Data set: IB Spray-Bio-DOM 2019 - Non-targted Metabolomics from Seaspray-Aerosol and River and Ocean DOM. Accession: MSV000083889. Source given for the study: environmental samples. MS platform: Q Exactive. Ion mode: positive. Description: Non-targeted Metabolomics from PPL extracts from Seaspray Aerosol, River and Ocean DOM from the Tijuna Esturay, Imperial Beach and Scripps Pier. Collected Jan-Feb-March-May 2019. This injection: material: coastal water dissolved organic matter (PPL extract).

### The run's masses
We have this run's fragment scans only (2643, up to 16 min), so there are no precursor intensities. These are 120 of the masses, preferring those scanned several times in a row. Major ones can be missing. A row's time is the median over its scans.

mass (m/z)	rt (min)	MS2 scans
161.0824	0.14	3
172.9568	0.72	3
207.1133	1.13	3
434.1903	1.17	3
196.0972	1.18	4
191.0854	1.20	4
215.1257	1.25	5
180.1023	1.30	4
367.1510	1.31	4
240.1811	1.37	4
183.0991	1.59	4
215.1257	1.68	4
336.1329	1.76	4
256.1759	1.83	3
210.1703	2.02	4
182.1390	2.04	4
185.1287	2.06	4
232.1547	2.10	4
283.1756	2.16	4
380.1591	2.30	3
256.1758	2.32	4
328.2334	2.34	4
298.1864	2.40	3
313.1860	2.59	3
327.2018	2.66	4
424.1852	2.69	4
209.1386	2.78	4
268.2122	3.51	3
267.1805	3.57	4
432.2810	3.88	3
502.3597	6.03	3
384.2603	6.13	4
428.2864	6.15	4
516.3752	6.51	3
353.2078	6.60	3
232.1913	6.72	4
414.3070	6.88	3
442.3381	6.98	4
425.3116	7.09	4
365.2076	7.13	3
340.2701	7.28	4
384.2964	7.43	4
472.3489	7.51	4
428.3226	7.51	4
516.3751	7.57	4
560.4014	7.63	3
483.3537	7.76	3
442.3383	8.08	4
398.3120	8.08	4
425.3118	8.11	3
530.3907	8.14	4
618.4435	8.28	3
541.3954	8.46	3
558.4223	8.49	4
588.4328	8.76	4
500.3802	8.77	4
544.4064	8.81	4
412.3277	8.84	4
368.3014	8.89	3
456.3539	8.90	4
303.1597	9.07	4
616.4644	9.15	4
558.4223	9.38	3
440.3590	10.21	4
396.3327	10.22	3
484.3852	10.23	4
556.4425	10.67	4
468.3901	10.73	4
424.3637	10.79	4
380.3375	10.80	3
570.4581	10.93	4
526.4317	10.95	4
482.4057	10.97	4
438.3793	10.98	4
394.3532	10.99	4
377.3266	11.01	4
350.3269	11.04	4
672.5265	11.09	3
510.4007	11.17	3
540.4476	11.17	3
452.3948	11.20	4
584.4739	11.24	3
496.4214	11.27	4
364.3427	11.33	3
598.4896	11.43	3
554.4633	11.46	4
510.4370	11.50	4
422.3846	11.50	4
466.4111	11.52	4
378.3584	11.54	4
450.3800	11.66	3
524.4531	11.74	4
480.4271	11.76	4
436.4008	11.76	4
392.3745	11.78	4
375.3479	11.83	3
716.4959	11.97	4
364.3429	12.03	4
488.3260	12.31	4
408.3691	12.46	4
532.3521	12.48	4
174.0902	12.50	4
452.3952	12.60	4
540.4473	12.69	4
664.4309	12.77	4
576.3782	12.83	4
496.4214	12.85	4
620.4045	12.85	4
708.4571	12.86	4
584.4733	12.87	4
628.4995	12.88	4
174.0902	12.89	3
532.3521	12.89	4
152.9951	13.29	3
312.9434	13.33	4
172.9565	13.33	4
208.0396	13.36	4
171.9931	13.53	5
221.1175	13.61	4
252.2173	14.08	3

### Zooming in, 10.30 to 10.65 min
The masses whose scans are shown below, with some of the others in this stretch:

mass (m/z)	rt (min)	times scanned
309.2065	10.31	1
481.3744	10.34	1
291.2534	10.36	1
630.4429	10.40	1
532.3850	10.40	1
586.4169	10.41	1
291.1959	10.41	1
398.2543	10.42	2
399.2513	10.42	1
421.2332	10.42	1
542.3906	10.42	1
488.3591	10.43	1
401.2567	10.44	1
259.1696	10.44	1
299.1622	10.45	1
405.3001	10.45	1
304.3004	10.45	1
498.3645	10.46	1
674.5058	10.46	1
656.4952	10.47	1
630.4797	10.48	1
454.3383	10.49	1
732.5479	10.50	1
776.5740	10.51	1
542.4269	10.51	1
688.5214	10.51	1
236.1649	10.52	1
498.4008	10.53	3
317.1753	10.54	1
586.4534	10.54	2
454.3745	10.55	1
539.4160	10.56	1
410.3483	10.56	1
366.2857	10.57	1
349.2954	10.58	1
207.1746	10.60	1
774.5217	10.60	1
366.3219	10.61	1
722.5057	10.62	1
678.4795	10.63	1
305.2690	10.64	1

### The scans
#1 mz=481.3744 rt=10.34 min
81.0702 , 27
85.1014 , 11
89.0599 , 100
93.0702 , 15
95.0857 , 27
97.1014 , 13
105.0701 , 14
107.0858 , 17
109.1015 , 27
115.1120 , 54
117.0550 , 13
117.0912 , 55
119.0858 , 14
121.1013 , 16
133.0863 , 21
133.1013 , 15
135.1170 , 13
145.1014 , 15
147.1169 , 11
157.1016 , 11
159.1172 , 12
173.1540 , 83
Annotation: Ion C25H53O8+, likely [M+H]+ of C25H52O8; structure open. Likely class: Organooxygen compounds.
Peak formulas, by exact mass:
- 81.0702 C6H9+
- 85.1014 C6H13+
- 89.0599 C4H9O2+
- 93.0702 C7H9+
- 95.0857 C7H11+
- 97.1014 C7H13+
- 105.0701 C8H9+
- 107.0858 C8H11+
- 109.1015 C8H13+
- 115.1120 C7H15O+
- 117.0550 C5H9O3+
- 117.0912 C6H13O2+
- 119.0858 C9H11+
- 121.1013 C9H13+
- 135.1170 C10H15+
- 145.1014 C11H13+
- 147.1169 C11H15+
- 157.1016 C12H13+
- 159.1172 C12H15+
- 173.1540 C10H21O2+
Ranked candidates for C25H52O8 [M+H]+:
- CCCCOCC(C)OCC(C)OCC(C)OCC(C)OCC(C)OCC(C)OCC(C)O, p=0.14
- other, p=0.86

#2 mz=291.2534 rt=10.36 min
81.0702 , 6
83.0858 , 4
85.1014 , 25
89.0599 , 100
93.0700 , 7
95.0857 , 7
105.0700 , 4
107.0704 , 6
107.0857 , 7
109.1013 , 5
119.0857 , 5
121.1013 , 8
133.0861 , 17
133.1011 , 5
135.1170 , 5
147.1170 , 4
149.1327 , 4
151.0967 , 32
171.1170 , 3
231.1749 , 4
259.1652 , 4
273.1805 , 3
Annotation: Ion C16H35O4+, likely [M+H]+ of C16H34O4; structure open. Likely class: Organooxygen compounds.
Peak formulas, by exact mass:
- 81.0702 C6H9+
- 85.1014 C6H13+
- 93.0700 C7H9+
- 95.0857 C7H11+
- 107.0704 C4H11O3+
- 107.0857 C8H11+
- 109.1013 C8H13+
- 119.0857 C9H11+
- 121.1013 C9H13+
- 135.1170 C10H15+
- 147.1170 C11H15+
- 149.1327 C11H17+
- 151.0967 C6H15O4+

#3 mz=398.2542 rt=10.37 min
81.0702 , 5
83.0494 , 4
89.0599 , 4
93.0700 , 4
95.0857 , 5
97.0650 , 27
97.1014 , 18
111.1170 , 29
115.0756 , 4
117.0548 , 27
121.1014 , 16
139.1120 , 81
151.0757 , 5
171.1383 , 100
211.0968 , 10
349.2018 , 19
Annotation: Ion C21H36NO6+, likely [M+NH4]+ of C21H32O6; structure open.
Peak formulas, by exact mass:
- 81.0702 C6H9+
- 83.0494 C5H7O+
- 93.0700 C7H9+
- 95.0857 C7H11+
- 97.0650 C6H9O+
- 97.1014 C7H13+
- 111.1170 C8H15+
- 117.0548 C5H9O3+
- 121.1014 C9H13+
- 139.1120 C9H15O+
- 151.0757 C9H11O2+
- 171.1383 C10H19O2+
- 211.0968 C11H15O4+
- 349.2018 C20H29O5+

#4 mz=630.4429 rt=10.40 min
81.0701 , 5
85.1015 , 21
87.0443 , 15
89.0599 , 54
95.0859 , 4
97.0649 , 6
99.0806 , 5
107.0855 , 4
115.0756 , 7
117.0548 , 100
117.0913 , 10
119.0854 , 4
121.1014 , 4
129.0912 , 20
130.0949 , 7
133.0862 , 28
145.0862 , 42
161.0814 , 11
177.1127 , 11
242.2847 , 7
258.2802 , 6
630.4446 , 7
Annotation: Ion C30H64NO12+, likely [M+NH4]+ of C30H60O12; structure open.
Peak formulas, by exact mass:
- 81.0701 C6H9+
- 85.1015 C6H13+
- 87.0443 C4H7O2+
- 89.0599 C4H9O2+
- 95.0859 C7H11+
- 97.0649 C6H9O+
- 99.0806 C6H11O+
- 107.0855 C8H11+
- 115.0756 C6H11O2+
- 117.0548 C5H9O3+
- 117.0913 C6H13O2+
- 129.0912 C7H13O2+
- 145.0862 C7H13O3+
- 161.0814 C7H13O4+
- 177.1127 C8H17O4+
- 242.2847 C16H36N+
- 258.2802 C16H36NO+
- 630.4446 precursor

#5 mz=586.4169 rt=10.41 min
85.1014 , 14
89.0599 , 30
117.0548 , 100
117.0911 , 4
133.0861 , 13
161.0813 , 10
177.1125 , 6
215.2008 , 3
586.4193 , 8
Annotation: Ion C28H60NO11+, likely [M+NH4]+ of C28H56O11; structure open. Likely class: Carboxylic acids and derivatives.
Peak formulas, by exact mass:
- 85.1014 C6H13+
- 89.0599 C4H9O2+
- 117.0548 C5H9O3+
- 117.0911 C6H13O2+
- 161.0813 C7H13O4+
- 177.1125 C8H17O4+
- 586.4193 precursor
Ranked candidates for C28H56O11 [M+NH4]+:
- CCCCCCCCCOCCOCCOCCOCCOCCOCCOCCOCCOCC(=O)OC (in silico), p=0.22
- other, p=0.78

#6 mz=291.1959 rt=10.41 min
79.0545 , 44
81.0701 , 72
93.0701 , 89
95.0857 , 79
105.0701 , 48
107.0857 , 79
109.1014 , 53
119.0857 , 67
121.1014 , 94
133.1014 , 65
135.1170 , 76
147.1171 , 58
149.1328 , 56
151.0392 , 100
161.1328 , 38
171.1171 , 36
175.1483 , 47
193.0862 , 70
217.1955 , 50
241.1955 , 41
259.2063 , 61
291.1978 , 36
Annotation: Ion formula C18H27O3+; adduct and structure open.
Peak formulas, by exact mass:
- 79.0545 C6H7+
- 81.0701 C6H9+
- 93.0701 C7H9+
- 95.0857 C7H11+
- 105.0701 C8H9+
- 107.0857 C8H11+
- 109.1014 C8H13+
- 119.0857 C9H11+
- 121.1014 C9H13+
- 135.1170 C10H15+
- 147.1171 C11H15+
- 149.1328 C11H17+
- 151.0392 C8H7O3+
- 161.1328 C12H17+
- 171.1171 C13H15+
- 175.1483 C13H19+
- 193.0862 C11H13O3+ (C7H14 lost)
- 217.1955 C16H25+ (C2H2O3 lost)
- 291.1978 precursor

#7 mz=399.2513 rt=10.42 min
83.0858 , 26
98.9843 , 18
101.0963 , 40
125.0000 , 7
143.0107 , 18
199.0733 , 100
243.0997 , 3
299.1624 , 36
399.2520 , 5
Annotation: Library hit: Tri(butoxyethyl)phosphate; C18H39O7P; [M+H]+; CCCCOCCOP(=O)(OCCOCCCC)OCCOCCCC. Belongs to Organic acids and derivatives > Organic phosphoric acids and derivatives.
Peak formulas, by exact mass:
- 83.0858 C6H11+
- 98.9843 H4O4P+
- 101.0963 C6H13O+
- 125.0000 C2H6O4P+
- 143.0107 C2H8O5P+
- 199.0733 C6H16O5P+
- 243.0997 C8H20O6P+
- 299.1624 C12H28O6P+
- 399.2520 precursor

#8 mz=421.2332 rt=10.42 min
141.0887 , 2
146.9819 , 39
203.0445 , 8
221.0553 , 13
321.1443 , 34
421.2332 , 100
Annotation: Ion C18H39NaO7P+, likely [M+Na]+ of C18H39O7P; structure open. Likely class: Organic phosphoric acids and derivatives.
Peak formulas, by exact mass:
- 141.0887 C6H14NaO2+
- 146.9819 C2H5NaO4P+
- 203.0445 C6H13NaO4P+
- 221.0553 C6H15NaO5P+
- 321.1443 C12H27NaO6P+
- 421.2332 precursor
Ranked candidates for C18H39O7P [M+Na]+:
- Tri(butoxyethyl)phosphate, CCCCOCCOP(=O)(OCCOCCCC)OCCOCCCC, p=0.17
- other, p=0.83

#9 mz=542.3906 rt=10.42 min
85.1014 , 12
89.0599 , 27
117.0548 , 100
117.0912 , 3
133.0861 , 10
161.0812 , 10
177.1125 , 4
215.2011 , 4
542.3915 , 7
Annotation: Ion C26H56NO10+, likely [M+NH4]+ of C26H52O10; structure open. Likely class: Carboxylic acids and derivatives.
Peak formulas, by exact mass:
- 85.1014 C6H13+
- 89.0599 C4H9O2+
- 117.0548 C5H9O3+
- 161.0812 C7H13O4+
- 177.1125 C8H17O4+
- 542.3915 precursor
Ranked candidates for C26H52O10 [M+NH4]+:
- CCCCCCCCCOCCOCCOCCOCCOCCOCCOCCOCC(=O)OC (in silico), p=0.22
- other, p=0.78

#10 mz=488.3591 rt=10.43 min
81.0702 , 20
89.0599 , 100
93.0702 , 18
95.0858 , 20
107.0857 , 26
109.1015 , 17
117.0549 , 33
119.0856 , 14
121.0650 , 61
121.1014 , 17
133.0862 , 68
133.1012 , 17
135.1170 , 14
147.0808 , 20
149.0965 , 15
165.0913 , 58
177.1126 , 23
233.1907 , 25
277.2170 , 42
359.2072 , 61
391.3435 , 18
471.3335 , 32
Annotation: Ion formula C26H50NO7+; adduct and structure open. Likely class: Benzene and substituted derivatives.
Peak formulas, by exact mass:
- 81.0702 C6H9+
- 93.0702 C7H9+
- 95.0858 C7H11+
- 107.0857 C8H11+
- 109.1015 C8H13+
- 117.0549 C5H9O3+
- 119.0856 C9H11+
- 121.0650 C8H9O+
- 121.1014 C9H13+
- 135.1170 C10H15+
- 147.0808 C10H11O+
- 149.0965 C10H13O+
- 165.0913 C10H13O2+
- 233.1907 C16H25O+
- 359.2072 C18H31O7+
- 391.3435 C22H47O5+ (C4H3NO2 lost)
- 471.3335 C26H47O7+ (NH3 lost)

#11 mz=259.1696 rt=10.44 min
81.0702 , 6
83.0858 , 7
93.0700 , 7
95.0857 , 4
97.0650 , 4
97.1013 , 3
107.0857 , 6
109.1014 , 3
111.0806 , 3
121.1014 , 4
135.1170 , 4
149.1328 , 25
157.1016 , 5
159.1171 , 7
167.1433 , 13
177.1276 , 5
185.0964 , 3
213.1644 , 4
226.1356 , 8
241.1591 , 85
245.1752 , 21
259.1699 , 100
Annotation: Ion formula C17H23O2+; adduct and structure open.
Peak formulas, by exact mass:
- 81.0702 C6H9+
- 83.0858 C6H11+
- 93.0700 C7H9+
- 95.0857 C7H11+
- 97.0650 C6H9O+
- 107.0857 C8H11+
- 121.1014 C9H13+
- 135.1170 C10H15+
- 149.1328 C11H17+
- 157.1016 C12H13+
- 159.1171 C12H15+
- 167.1433 C11H19O+ (C6H4O lost)
- 177.1276 C12H17O+ (C5H6O lost)
- 213.1644 C16H21+ (CH2O2 lost)
- 241.1591 C17H21O+ (H2O lost)
- 259.1699 precursor

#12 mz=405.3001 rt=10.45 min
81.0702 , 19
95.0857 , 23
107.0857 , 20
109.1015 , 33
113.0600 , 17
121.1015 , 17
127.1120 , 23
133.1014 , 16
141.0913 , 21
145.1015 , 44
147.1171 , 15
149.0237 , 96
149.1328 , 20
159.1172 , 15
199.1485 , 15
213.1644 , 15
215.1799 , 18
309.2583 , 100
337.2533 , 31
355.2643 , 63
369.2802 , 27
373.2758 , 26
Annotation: [M+H]+ of C25H40O4. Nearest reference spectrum methyl (3alpha)-3-hydroxy-12-oxocholan-24-oate, COC(=O)CCC(C)C1CCC2C3CCC4CC(O)CCC4(C)C3CC(=O)C12C; the fit is partial, so an isomer is as likely. Belongs to Lipids and lipid-like molecules / Steroids and steroid derivatives.
Peak formulas, by exact mass:
- 81.0702 C6H9+
- 95.0857 C7H11+
- 107.0857 C8H11+
- 109.1015 C8H13+
- 113.0600 C6H9O2+
- 121.1015 C9H13+
- 145.1015 C11H13+
- 147.1171 C11H15+
- 149.1328 C11H17+
- 159.1172 C12H15+
- 199.1485 C15H19+
- 213.1644 C16H21+
- 215.1799 C16H23+
- 309.2583 C23H33+
- 337.2533 C24H33O+
- 355.2643 C24H35O2+
- 369.2802 C25H37O2+ (2 H2O lost)

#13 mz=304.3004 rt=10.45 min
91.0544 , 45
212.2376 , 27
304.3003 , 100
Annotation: Ion formula C21H38N+; adduct and structure open. Likely class: Benzene and substituted derivatives.
Peak formulas, by exact mass:
- 91.0544 C7H7+
- 212.2376 C14H30N+ (C7H8 lost)
- 304.3003 precursor

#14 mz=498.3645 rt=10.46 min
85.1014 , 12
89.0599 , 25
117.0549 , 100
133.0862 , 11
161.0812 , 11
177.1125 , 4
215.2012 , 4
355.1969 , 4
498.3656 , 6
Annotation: Ion C24H52NO9+, likely [M+NH4]+ of C24H48O9; structure open. Likely class: Carboxylic acids and derivatives.
Peak formulas, by exact mass:
- 85.1014 C6H13+
- 89.0599 C4H9O2+
- 117.0549 C5H9O3+
- 161.0812 C7H13O4+
- 498.3656 precursor
Ranked candidates for C24H48O9 [M+NH4]+:
- CCCCCCCCCOCCOCCOCCOCCOCCOCCOCC(=O)OC (in silico), p=0.22
- other, p=0.78

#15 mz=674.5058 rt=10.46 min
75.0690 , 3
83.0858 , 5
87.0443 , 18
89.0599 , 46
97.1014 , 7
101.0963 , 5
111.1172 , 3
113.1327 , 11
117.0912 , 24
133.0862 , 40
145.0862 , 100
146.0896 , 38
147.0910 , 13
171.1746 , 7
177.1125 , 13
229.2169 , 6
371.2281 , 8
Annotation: Ion C33H72NO12+, likely [M+NH4]+ of C33H68O12; structure open. Likely class: Organooxygen compounds.
Peak formulas, by exact mass:
- 83.0858 C6H11+
- 87.0443 C4H7O2+
- 89.0599 C4H9O2+
- 97.1014 C7H13+
- 101.0963 C6H13O+
- 113.1327 C8H17+
- 117.0912 C6H13O2+
- 145.0862 C7H13O3+
- 171.1746 C11H23O+
- 177.1125 C8H17O4+
- 229.2169 C14H29O2+
- 371.2281 C16H35O9+
Ranked candidates for C33H68O12 [M+NH4]+:
- CCCCCCCCOCC(C)OCC(C)OCC(C)OCCOCCOCCOCCOCCOCCOCCOCCO (in silico), p=0.10
- other, p=0.90

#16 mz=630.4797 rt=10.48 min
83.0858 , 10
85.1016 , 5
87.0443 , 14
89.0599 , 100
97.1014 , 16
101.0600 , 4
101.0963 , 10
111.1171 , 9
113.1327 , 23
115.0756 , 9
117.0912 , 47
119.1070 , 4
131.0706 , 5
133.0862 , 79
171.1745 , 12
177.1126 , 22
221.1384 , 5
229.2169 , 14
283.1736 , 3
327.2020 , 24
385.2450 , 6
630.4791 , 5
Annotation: Ion C31H68NO11+, likely [M+NH4]+ of C31H64O11; structure open. Likely class: Organooxygen compounds.
Peak formulas, by exact mass:
- 83.0858 C6H11+
- 85.1016 C6H13+
- 87.0443 C4H7O2+
- 89.0599 C4H9O2+
- 97.1014 C7H13+
- 101.0963 C6H13O+
- 111.1171 C8H15+
- 113.1327 C8H17+
- 115.0756 C6H11O2+
- 117.0912 C6H13O2+
- 131.0706 C6H11O3+
- 171.1745 C11H23O+
- 177.1126 C8H17O4+
- 221.1384 C10H21O5+
- 229.2169 C14H29O2+
- 327.2020 C14H31O8+
- 385.2450 C17H37O9+
- 630.4791 precursor
Ranked candidates for C31H64O11 [M+NH4]+:
- CCCCCCCCOCC(C)OCC(C)OCC(C)OCCOCCOCCOCCOCCOCCOCCO (in silico), p=0.17
- CCCCCCCCCCCOCCOCCOCCOCCOCCOCCOCCOCCOCCOCCO, p=0.04
- other, p=0.79

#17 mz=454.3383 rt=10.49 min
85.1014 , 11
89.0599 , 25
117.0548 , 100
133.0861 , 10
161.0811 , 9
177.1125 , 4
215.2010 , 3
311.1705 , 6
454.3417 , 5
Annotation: Ion C22H48NO8+, likely [M+NH4]+ of C22H44O8; structure open. Likely class: Carboxylic acids and derivatives.
Peak formulas, by exact mass:
- 85.1014 C6H13+
- 89.0599 C4H9O2+
- 117.0548 C5H9O3+
- 161.0811 C7H13O4+
- 311.1705 C13H27O8+
- 454.3417 precursor
Ranked candidates for C22H44O8 [M+NH4]+:
- CCCCCCCCCOCCOCCOCCOCCOCCOCC(=O)OC (in silico), p=0.22
- other, p=0.78

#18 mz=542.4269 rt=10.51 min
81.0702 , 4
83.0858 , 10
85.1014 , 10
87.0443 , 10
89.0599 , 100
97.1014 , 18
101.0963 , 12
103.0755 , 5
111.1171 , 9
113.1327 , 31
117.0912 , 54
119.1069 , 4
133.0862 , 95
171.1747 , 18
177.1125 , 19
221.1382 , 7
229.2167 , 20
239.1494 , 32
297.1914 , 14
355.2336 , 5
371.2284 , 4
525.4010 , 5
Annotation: Ion C27H60NO9+, likely [M+NH4]+ of C27H56O9; structure open. Likely class: Organooxygen compounds.
Peak formulas, by exact mass:
- 81.0702 C6H9+
- 83.0858 C6H11+
- 85.1014 C6H13+
- 87.0443 C4H7O2+
- 89.0599 C4H9O2+
- 97.1014 C7H13+
- 101.0963 C6H13O+
- 103.0755 C5H11O2+
- 111.1171 C8H15+
- 113.1327 C8H17+
- 117.0912 C6H13O2+
- 171.1747 C11H23O+
- 177.1125 C8H17O4+
- 221.1382 C10H21O5+
- 229.2167 C14H29O2+
- 239.1494 C10H23O6+
- 297.1914 C13H29O7+
- 355.2336 C16H35O8+
- 371.2284 C16H35O9+
- 525.4010 C27H57O9+ (NH3 lost)
Ranked candidates for C27H56O9 [M+NH4]+:
- CCCCCCCCOCC(C)OCC(C)OCC(C)OCCOCCOCCOCCOCCO (in silico), p=0.14
- other, p=0.86

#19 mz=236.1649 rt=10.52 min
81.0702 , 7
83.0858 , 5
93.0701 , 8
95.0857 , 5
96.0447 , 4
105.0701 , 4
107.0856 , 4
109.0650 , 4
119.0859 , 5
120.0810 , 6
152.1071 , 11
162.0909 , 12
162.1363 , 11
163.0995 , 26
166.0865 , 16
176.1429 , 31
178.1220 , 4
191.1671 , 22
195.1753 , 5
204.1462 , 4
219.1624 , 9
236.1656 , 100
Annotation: Ion C14H22NO2+, likely [M+H]+ of C14H21NO2; structure open.
Peak formulas, by exact mass:
- 81.0702 C6H9+
- 83.0858 C6H11+
- 93.0701 C7H9+
- 95.0857 C7H11+
- 96.0447 C5H6NO+
- 105.0701 C8H9+
- 107.0856 C8H11+
- 109.0650 C7H9O+
- 119.0859 C9H11+
- 120.0810 C8H10N+
- 152.1071 C9H14NO+ (C5H8O lost)
- 162.0909 C10H12NO+ (C4H10O lost)
- 163.0995 C10H13NO+•
- 166.0865 C9H12NO2+ (C5H10 lost)
- 176.1429 C12H18N+ (C2H4O2 lost)
- 178.1220 C11H16NO+ (C3H6O lost)
- 191.1671 C13H21N+•
- 219.1624 C14H21NO+•
- 236.1656 precursor
Ranked candidates for C14H21NO2 [M+H]+:
- 2,6-ditert-butyl-4-nitrosophenol, CC(C)(C)c1cc(N=O)cc(C(C)(C)C)c1O, p=0.12
- other, p=0.88

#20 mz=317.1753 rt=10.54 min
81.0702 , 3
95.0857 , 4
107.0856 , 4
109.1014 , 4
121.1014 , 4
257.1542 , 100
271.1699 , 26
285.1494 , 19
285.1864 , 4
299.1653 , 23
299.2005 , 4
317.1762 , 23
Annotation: Ion formula C19H25O4+; adduct and structure open.
Peak formulas, by exact mass:
- 95.0857 C7H11+
- 121.1014 C9H13+
- 257.1542 C17H21O2+ (C2H4O2 lost)
- 271.1699 C18H23O2+ (CH2O2 lost)
- 285.1494 C18H21O3+ (CH4O lost)
- 299.1653 C19H23O3+ (H2O lost)
- 317.1762 precursor

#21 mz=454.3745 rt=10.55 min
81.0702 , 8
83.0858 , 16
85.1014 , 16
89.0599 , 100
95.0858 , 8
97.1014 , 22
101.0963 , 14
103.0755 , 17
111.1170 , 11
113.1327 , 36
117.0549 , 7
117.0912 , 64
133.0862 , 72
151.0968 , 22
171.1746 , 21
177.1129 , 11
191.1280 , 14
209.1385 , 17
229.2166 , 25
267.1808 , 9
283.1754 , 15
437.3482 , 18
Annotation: Ion C23H52NO7+, likely [M+NH4]+ of C23H48O7; structure open. Likely class: Organooxygen compounds.
Peak formulas, by exact mass:
- 81.0702 C6H9+
- 83.0858 C6H11+
- 85.1014 C6H13+
- 89.0599 C4H9O2+
- 95.0858 C7H11+
- 97.1014 C7H13+
- 101.0963 C6H13O+
- 103.0755 C5H11O2+
- 111.1170 C8H15+
- 113.1327 C8H17+
- 117.0549 C5H9O3+
- 117.0912 C6H13O2+
- 151.0968 C6H15O4+
- 171.1746 C11H23O+
- 177.1129 C8H17O4+
- 191.1280 C9H19O4+
- 209.1385 C9H21O5+
- 229.2166 C14H29O2+
- 267.1808 C12H27O6+
- 283.1754 C12H27O7+
- 437.3482 C23H49O7+ (NH3 lost)
Ranked candidates for C23H48O7 [M+NH4]+:
- CCCCCCCCOCC(C)OCC(C)OCC(C)OCCOCCOCCO (in silico), p=0.19
- other, p=0.81

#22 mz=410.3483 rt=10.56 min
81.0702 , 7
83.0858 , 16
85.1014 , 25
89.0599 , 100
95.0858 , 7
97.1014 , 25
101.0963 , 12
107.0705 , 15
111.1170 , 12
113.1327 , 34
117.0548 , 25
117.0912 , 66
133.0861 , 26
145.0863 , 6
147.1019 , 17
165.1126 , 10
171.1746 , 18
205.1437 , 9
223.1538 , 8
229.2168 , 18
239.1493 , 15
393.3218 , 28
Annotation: Ion C21H48NO6+, likely [M+NH4]+ of C21H44O6; structure open. Likely class: Organooxygen compounds.
Peak formulas, by exact mass:
- 81.0702 C6H9+
- 83.0858 C6H11+
- 85.1014 C6H13+
- 95.0858 C7H11+
- 97.1014 C7H13+
- 101.0963 C6H13O+
- 107.0705 C4H11O3+
- 111.1170 C8H15+
- 113.1327 C8H17+
- 117.0548 C5H9O3+
- 117.0912 C6H13O2+
- 145.0863 C7H13O3+
- 147.1019 C7H15O3+
- 165.1126 C7H17O4+
- 171.1746 C11H23O+
- 205.1437 C10H21O4+
- 223.1538 C10H23O5+
- 239.1493 C10H23O6+
- 393.3218 C21H45O6+ (NH3 lost)
Ranked candidates for C21H44O6 [M+NH4]+:
- CCCCCCCCOCC(C)OCC(C)OCC(C)OCCOCCO (in silico), p=0.10
- other, p=0.90

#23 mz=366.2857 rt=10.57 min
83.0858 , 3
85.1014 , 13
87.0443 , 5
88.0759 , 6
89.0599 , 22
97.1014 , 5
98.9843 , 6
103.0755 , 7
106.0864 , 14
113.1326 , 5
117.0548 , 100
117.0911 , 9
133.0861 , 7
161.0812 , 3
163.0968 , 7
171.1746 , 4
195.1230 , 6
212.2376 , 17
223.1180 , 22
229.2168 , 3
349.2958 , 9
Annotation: Ion C18H40NO6+, likely [M+NH4]+ of C18H36O6; structure open. Likely class: Carboxylic acids and derivatives.
Peak formulas, by exact mass:
- 85.1014 C6H13+
- 87.0443 C4H7O2+
- 89.0599 C4H9O2+
- 97.1014 C7H13+
- 103.0755 C5H11O2+
- 113.1326 C8H17+
- 117.0548 C5H9O3+
- 117.0911 C6H13O2+
- 163.0968 C7H15O4+
- 195.1230 C8H19O5+
- 212.2376 C14H30N+
- 223.1180 C9H19O6+

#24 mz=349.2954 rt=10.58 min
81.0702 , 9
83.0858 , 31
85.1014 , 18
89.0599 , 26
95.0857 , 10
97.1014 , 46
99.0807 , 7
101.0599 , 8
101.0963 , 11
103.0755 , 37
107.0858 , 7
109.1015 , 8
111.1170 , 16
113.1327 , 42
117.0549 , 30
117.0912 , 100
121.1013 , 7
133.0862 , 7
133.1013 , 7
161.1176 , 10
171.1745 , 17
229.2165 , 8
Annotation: Ion C19H41O5+, likely [M+H]+ of C19H40O5; structure open. Likely class: Organooxygen compounds.
Peak formulas, by exact mass:
- 81.0702 C6H9+
- 83.0858 C6H11+
- 85.1014 C6H13+
- 95.0857 C7H11+
- 97.1014 C7H13+
- 99.0807 C6H11O+
- 101.0599 C5H9O2+
- 101.0963 C6H13O+
- 103.0755 C5H11O2+
- 107.0858 C8H11+
- 109.1015 C8H13+
- 111.1170 C8H15+
- 113.1327 C8H17+
- 117.0549 C5H9O3+
- 117.0912 C6H13O2+
- 121.1013 C9H13+
- 161.1176 C8H17O3+
- 171.1745 C11H23O+
- 229.2165 C14H29O2+
Ranked candidates for C19H40O5 [M+H]+:
- CCCCCCCCOCC(C)OCC(C)OCC(C)OCCO (in silico), p=0.10
- other, p=0.90

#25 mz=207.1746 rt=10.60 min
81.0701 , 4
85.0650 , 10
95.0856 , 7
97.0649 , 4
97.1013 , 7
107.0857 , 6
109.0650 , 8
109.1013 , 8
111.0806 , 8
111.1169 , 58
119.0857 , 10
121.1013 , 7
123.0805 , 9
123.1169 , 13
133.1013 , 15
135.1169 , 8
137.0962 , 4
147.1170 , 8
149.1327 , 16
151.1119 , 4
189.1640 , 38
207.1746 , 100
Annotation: Level 3: related to the [M+H-2H2O]+ ion of 12-Hydroxy lauric acid, O=C(O)CCCCCCCCCCCO, with +C2H2 (+26.0157 Da). 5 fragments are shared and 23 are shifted. Ion formula C14H23O+. Likely change: C2H2 more (two carbons and a double bond). Treat the relationship as a lead only.
Peak formulas, by exact mass:
- 81.0701 C6H9+
- 85.0650 C5H9O+
- 95.0856 C7H11+
- 97.0649 C6H9O+
- 97.1013 C7H13+
- 107.0857 C8H11+
- 109.0650 C7H9O+ (C7H14 lost)
- 109.1013 C8H13+ (C6H10O lost)
- 111.0806 C7H11O+ (C7H12 lost)
- 111.1169 C8H15+ (C6H8O lost)
- 119.0857 C9H11+ (C5H12O lost)
- 121.1013 C9H13+ (C5H10O lost)
- 123.0805 C8H11O+ (C6H12 lost)
- 123.1169 C9H15+ (C5H8O lost)
- 135.1169 C10H15+ (C4H8O lost)
- 137.0962 C9H13O+ (C5H10 lost)
- 147.1170 C11H15+ (C3H8O lost)
- 149.1327 C11H17+ (C3H6O lost)
- 151.1119 C10H15O+ (C4H8 lost)
- 189.1640 C14H21+ (H2O lost)
- 207.1746 precursor

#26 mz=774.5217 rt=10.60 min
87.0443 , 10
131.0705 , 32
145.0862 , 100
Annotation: Ion C37H76NO15+, likely [M+NH4]+ of C37H72O15; structure open.
Peak formulas, by exact mass:
- 87.0443 C4H7O2+
- 131.0705 C6H11O3+
- 145.0862 C7H13O3+

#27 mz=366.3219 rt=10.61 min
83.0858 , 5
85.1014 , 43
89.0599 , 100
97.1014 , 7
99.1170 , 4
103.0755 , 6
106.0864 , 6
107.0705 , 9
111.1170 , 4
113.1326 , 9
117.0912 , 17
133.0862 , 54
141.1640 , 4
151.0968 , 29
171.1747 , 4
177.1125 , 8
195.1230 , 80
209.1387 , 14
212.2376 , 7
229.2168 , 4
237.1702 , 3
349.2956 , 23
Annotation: Comes out with scan 24, and the two masses fit one molecule, C19H40O5, as [M+H]+ there and [M+NH4]+ here. That would make the ion C19H44NO5+.
Peak formulas, by exact mass:
- 83.0858 C6H11+
- 85.1014 C6H13+
- 97.1014 C7H13+
- 99.1170 C7H15+
- 103.0755 C5H11O2+
- 107.0705 C4H11O3+
- 113.1326 C8H17+
- 117.0912 C6H13O2+
- 141.1640 C10H21+
- 151.0968 C6H15O4+
- 171.1747 C11H23O+
- 195.1230 C8H19O5+
- 209.1387 C9H21O5+
- 349.2956 C19H41O5+ (NH3 lost)
Ranked candidates for C19H40O5 [M+NH4]+:
- 2-[2-[2-(2-undecoxyethoxy)ethoxy]ethoxy]ethanol, CCCCCCCCCCCOCCOCCOCCOCCO, p=0.49
- other, p=0.51

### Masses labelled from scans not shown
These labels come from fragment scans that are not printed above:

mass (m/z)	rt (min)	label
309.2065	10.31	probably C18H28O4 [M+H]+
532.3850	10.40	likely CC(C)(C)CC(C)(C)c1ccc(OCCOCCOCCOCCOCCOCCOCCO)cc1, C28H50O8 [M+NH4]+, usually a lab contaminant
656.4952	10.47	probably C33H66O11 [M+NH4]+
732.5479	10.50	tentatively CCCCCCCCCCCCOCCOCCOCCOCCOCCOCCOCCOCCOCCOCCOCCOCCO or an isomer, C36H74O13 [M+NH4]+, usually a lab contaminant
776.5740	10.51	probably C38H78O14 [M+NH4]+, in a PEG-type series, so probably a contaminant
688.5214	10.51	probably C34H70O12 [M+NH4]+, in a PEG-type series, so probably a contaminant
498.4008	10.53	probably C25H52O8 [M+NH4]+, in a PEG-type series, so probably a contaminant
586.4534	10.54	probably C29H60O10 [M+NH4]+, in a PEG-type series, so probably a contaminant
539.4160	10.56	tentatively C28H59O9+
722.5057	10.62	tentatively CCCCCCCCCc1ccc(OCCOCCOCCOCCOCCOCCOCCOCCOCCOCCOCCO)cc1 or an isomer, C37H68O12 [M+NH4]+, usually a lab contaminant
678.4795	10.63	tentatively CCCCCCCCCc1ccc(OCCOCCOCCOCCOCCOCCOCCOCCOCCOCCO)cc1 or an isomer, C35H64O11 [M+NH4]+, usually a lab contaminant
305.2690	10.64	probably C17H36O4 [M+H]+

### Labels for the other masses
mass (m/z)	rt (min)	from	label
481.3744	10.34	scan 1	probably C25H52O8 [M+H]+
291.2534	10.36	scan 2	probably C16H34O4 [M+H]+
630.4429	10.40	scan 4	probably C30H60O12 [M+NH4]+, in a PEG-type series, so probably a contaminant
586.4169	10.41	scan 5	probably C28H56O11 [M+NH4]+, in a PEG-type series, so probably a contaminant
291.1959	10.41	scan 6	C18H27O3+
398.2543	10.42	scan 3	probably C21H32O6 [M+NH4]+
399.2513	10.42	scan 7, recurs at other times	putatively Tri(butoxyethyl)phosphate, C18H39O7P [M+H]+, usually a lab contaminant (perhaps background, or a peak's tail)
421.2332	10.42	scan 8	probably C18H39O7P [M+Na]+
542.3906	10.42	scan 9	probably C26H52O10 [M+NH4]+, in a PEG-type series, so probably a contaminant
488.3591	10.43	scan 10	C26H50NO7+
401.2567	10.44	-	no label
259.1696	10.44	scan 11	C17H23O2+
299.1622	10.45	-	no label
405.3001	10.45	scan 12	tentatively methyl (3alpha)-3-hydroxy-12-oxocholan-24-oate or an isomer, C25H40O4 [M+H]+
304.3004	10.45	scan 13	C21H38N+
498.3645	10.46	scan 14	probably C24H48O9 [M+NH4]+, in a PEG-type series, so probably a contaminant
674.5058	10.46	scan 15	probably C33H68O12 [M+NH4]+, in a PEG-type series, so probably a contaminant
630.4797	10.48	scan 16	probably C31H64O11 [M+NH4]+, in a PEG-type series, so probably a contaminant
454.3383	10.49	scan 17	probably C22H44O8 [M+NH4]+, in a PEG-type series, so probably a contaminant
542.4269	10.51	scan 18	probably C27H56O9 [M+NH4]+, in a PEG-type series, so probably a contaminant
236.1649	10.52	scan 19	probably C14H21NO2 [M+H]+
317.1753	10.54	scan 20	C19H25O4+
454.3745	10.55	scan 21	probably C23H48O7 [M+NH4]+, in a PEG-type series, so probably a contaminant
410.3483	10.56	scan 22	probably C21H44O6 [M+NH4]+, in a PEG-type series, so probably a contaminant
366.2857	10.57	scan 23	probably C18H36O6 [M+NH4]+
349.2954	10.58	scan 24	probably C19H40O5 [M+H]+
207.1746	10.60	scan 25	C14H23O+
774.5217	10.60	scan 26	probably C37H72O15 [M+NH4]+
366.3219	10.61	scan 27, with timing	probably [M+NH4]+ of the molecule that gives 349.2954 (C19H40O5)

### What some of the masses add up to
- At 10.58 min, 2 masses probably come from one molecule, C19H40O5: 349.2954 [M+H]+ and 366.3219 [M+NH4]+.